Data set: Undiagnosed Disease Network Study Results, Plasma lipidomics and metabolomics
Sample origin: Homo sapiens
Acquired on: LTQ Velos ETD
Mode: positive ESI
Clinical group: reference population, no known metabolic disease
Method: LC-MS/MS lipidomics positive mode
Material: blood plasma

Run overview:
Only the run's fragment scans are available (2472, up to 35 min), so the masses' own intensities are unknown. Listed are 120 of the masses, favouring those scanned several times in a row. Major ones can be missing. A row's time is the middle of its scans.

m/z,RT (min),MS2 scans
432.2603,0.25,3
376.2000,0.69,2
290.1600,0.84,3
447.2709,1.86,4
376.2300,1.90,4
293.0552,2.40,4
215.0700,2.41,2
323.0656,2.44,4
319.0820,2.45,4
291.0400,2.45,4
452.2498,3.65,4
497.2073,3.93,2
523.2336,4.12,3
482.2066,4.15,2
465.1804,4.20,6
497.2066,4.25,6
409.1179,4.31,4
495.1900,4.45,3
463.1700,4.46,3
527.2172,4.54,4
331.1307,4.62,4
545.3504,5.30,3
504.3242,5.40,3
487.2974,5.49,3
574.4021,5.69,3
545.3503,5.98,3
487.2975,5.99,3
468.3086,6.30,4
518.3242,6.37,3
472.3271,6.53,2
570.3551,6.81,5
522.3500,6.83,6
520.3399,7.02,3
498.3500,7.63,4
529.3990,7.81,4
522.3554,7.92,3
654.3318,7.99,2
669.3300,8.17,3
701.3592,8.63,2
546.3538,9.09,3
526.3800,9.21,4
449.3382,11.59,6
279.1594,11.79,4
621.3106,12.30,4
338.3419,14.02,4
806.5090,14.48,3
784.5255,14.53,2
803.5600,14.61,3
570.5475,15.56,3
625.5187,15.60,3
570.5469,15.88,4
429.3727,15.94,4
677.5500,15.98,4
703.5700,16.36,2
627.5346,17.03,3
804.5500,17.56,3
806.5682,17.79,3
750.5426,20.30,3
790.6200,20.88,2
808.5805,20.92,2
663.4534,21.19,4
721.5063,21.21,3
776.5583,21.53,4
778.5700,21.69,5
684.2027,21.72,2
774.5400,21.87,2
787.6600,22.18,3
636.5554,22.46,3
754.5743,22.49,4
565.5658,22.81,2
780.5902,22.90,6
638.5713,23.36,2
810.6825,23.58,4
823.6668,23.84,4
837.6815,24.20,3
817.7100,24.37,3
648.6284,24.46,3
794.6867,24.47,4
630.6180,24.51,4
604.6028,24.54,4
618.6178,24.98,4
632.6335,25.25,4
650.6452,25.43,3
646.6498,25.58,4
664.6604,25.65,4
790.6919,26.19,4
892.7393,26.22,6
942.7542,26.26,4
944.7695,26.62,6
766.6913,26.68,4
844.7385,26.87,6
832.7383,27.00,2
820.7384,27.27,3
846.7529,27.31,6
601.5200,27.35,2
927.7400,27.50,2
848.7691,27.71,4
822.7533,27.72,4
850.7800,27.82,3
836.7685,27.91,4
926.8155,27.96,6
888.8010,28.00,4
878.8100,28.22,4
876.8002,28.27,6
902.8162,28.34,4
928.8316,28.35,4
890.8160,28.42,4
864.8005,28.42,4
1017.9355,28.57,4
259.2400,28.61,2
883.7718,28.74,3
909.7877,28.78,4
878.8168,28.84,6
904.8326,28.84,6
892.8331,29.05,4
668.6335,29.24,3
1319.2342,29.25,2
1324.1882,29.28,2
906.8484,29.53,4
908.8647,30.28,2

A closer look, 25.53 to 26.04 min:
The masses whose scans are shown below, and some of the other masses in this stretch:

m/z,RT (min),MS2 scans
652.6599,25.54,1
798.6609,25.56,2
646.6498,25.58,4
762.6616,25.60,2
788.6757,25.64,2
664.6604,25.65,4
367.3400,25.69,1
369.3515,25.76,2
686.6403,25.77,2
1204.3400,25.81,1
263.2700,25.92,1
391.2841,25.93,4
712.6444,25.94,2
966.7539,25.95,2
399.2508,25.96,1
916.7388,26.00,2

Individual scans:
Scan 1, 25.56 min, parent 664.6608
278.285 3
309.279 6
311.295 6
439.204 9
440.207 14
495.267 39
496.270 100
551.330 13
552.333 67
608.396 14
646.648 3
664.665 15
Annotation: Tentative composition C43H86NO3+. Some main peaks are unassigned, so the spectrum may be mixed.

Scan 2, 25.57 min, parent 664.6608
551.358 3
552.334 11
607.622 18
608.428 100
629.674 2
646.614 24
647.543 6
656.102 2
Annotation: Tentative composition C43H86NO3+. Some main peaks are unassigned, so the spectrum may be mixed.

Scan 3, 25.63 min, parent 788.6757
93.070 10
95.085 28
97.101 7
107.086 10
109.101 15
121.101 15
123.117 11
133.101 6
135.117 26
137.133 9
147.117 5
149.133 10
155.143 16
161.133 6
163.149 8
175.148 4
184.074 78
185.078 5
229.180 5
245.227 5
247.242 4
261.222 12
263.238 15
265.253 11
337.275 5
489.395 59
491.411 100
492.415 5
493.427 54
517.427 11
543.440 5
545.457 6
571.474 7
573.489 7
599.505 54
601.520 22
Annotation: [M+NH4]+ of TG 46:4, C49H86O6 (rule-based lipid annotation).
Annotated peaks: m/z 93.070 C7H9+; m/z 95.085 C7H11+; m/z 97.101 C7H13+; m/z 107.086 C8H11+; m/z 109.101 C8H13+; m/z 121.101 C9H13+; m/z 123.117 C9H15+; m/z 133.101 C10H13+; m/z 135.117 C10H15+; m/z 137.133 C10H17+; m/z 147.117 C11H15+; m/z 149.133 C11H17+; m/z 155.143 C10H19O+; m/z 161.133 C12H17+; m/z 163.149 C12H19+; m/z 175.148 C13H19+; m/z 229.180 C13H25O3+; m/z 245.227 C18H29+; m/z 261.222 C18H29O+; m/z 263.238 C18H31O+; m/z 265.253 C18H33O+; m/z 337.275 C21H37O3+; m/z 489.395 C31H53O4+; m/z 491.411 C31H55O4+; m/z 493.427 C31H57O4+; m/z 517.427 C33H57O4+; m/z 543.440 C35H59O4+; m/z 545.457 C35H61O4+; m/z 571.474 C37H63O4+; m/z 573.489 C37H65O4+; m/z 599.505 C39H67O4+; m/z 601.520 C39H69O4+

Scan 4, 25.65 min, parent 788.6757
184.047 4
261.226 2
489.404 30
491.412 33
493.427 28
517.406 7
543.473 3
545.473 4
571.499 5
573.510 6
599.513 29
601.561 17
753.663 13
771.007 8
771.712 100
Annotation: The ion is C49H90NO6+. Estimated probability 0.92. Likely class: Glycerolipids.
Annotated peaks: m/z 491.412 C31H55O4+; m/z 493.427 C31H57O4+; m/z 573.510 C34H69O6+; m/z 753.663 C49H87NO4+•

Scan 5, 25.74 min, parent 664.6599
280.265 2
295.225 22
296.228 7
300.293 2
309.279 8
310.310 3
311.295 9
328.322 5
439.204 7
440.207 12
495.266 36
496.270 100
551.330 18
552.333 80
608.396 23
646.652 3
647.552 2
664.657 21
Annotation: Tentative composition C43H86NO3+. Some main peaks are unassigned, so the spectrum may be mixed.

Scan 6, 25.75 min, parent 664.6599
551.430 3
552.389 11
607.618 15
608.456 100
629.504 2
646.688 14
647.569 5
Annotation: Tentative composition C43H86NO3+. This scan alone may not settle the call. Some main peaks are unassigned, so the spectrum may be mixed.

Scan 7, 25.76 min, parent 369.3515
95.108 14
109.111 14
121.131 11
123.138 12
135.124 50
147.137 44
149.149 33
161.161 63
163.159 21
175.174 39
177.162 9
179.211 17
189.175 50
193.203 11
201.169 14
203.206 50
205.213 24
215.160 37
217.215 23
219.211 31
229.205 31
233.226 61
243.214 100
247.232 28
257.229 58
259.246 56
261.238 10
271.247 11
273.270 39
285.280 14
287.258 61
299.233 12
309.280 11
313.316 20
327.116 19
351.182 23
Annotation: Tentative composition C27H45+. This scan alone may not settle the call. Some main peaks are unassigned, so the spectrum may be mixed.

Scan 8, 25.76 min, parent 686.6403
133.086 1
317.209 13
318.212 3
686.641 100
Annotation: Tentative composition C45H84NO3+. This scan alone may not settle the call.

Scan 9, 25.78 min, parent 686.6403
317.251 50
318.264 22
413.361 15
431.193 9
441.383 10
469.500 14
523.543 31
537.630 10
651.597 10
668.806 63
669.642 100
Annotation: Likely inorganic or metal-containing ion. Estimated probability 0.65.

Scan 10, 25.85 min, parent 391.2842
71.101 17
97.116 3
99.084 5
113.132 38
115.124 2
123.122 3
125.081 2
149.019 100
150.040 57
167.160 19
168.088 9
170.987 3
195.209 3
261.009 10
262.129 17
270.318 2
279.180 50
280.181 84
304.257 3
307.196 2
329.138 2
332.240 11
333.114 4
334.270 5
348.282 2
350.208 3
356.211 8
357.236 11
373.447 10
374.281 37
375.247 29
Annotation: Tentative composition C24H39O4+. Some main peaks are unassigned, so the spectrum may be mixed.

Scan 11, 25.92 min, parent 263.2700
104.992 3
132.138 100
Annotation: Tentative composition C14H35N2O2+. Estimated probability 0.74.
Annotated peaks: m/z 132.138 C7H18NO+

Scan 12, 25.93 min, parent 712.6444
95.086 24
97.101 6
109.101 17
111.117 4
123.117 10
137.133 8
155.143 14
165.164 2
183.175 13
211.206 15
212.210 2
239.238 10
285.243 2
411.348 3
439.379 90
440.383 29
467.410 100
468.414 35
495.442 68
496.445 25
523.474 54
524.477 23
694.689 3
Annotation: Lipid: TG 40:0 (C43H82O6, [M+NH4]+).
Annotated peaks: m/z 95.086 C7H11+; m/z 97.101 C7H13+; m/z 109.101 C8H13+; m/z 111.117 C8H15+; m/z 123.117 C9H15+; m/z 137.133 C10H17+; m/z 155.143 C10H19O+; m/z 183.175 C12H23O+; m/z 211.206 C14H27O+; m/z 239.238 C16H31O+; m/z 439.379 C27H51O4+; m/z 467.410 C29H55O4+; m/z 495.442 C31H59O4+; m/z 523.474 C33H63O4+

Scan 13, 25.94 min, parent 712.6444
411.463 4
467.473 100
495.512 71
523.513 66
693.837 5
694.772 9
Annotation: Tentative composition C43H86NO6+. This scan alone may not settle the call.

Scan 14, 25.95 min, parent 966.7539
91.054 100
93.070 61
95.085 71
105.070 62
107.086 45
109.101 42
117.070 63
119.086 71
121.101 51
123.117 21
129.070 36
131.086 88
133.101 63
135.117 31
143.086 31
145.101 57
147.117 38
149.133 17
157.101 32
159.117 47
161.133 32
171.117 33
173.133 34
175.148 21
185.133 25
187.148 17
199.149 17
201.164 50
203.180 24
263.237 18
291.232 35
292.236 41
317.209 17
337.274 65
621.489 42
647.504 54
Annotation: Ion C63H100NO6+, likely [M+NH4]+ of C63H96O6; structure open. Estimated probability 1.00. Likely class: Glycerolipids.
Annotated peaks: m/z 91.054 C7H7+; m/z 93.070 C7H9+; m/z 95.085 C7H11+; m/z 105.070 C8H9+; m/z 107.086 C8H11+; m/z 109.101 C8H13+; m/z 117.070 C9H9+; m/z 119.086 C9H11+; m/z 121.101 C9H13+; m/z 123.117 C9H15+; m/z 129.070 C10H9+; m/z 131.086 C10H11+; m/z 133.101 C10H13+; m/z 135.117 C10H15+; m/z 143.086 C11H11+; m/z 145.101 C11H13+; m/z 147.117 C11H15+; m/z 149.133 C11H17+; m/z 157.101 C12H13+; m/z 159.117 C12H15+; m/z 161.133 C12H17+; m/z 171.117 C13H15+; m/z 173.133 C13H17+; m/z 175.148 C13H19+; m/z 185.133 C14H17+; m/z 187.148 C14H19+; m/z 199.149 C15H19+; m/z 201.164 C15H21+; m/z 203.180 C15H23+; m/z 263.237 C18H31O+; m/z 291.232 C19H31O2+; m/z 337.274 C21H37O3+; m/z 621.489 C41H65O4+; m/z 647.504 C43H67O4+

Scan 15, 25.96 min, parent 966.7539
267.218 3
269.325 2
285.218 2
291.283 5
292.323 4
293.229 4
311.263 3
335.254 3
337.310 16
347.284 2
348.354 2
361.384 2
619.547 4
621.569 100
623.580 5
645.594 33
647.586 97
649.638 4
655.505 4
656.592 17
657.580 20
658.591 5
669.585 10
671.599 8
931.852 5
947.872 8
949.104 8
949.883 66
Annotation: Tentative composition C63H100NO6+. Estimated probability 0.70.
Annotated peaks: m/z 337.310 C22H41O2+; m/z 645.594 C46H77O+; m/z 647.586 C41H77NO4+•; m/z 656.592 C47H76O+•; m/z 657.580 C43H77O4+; m/z 658.591 C46H76NO+; m/z 671.599 C44H79O4+

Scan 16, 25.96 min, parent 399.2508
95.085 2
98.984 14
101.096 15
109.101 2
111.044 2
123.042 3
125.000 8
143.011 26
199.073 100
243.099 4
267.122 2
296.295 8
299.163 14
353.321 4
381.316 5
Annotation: C18H39O7P, [M+H]+: Tri(butoxyethyl)phosphate or an isomer (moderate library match). CCCCOCCOP(=O)(OCCOCCCC)OCCOCCCC. Compound class: Organic acids and derivatives > Organic phosphoric acids and derivatives.
Annotated peaks: m/z 125.000 C2H6O4P+; m/z 143.011 C2H8O5P+; m/z 199.073 C6H16O5P+; m/z 243.099 C8H20O6P+; m/z 299.163 C12H28O6P+

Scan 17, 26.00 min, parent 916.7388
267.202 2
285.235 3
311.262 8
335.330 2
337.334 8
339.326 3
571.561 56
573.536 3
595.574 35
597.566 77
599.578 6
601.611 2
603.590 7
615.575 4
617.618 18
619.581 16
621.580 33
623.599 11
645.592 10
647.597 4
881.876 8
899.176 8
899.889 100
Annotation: Tentative composition C59H98NO6+.

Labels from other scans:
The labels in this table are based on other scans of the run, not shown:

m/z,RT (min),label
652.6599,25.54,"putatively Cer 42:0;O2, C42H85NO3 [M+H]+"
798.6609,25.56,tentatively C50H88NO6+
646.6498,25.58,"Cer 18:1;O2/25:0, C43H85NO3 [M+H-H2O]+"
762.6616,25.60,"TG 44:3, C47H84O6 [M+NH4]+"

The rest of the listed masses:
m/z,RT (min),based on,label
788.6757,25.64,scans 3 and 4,"TG 46:4, C49H86O6 [M+NH4]+"
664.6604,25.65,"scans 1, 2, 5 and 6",tentatively C43H86NO3+ (the spectrum may be mixed)
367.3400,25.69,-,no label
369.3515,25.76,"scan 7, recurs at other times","tentatively C27H45+ (the spectrum may be mixed) (perhaps background, or a peak's tail)"
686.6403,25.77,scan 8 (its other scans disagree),tentatively C45H84NO3+
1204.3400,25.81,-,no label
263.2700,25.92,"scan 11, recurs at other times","tentatively C14H35N2O2+ (perhaps background, or a peak's tail)"
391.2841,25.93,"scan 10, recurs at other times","tentatively C24H39O4+ (the spectrum may be mixed) (perhaps background, or a peak's tail)"
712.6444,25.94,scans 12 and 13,"TG 40:0, C43H82O6 [M+NH4]+"
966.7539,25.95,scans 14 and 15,probably C63H96O6 [M+NH4]+
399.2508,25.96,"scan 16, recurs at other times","tentatively Tri(butoxyethyl)phosphate or an isomer, C18H39O7P [M+H]+, usually a lab contaminant (perhaps background, or a peak's tail)"
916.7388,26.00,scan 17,tentatively C59H98NO6+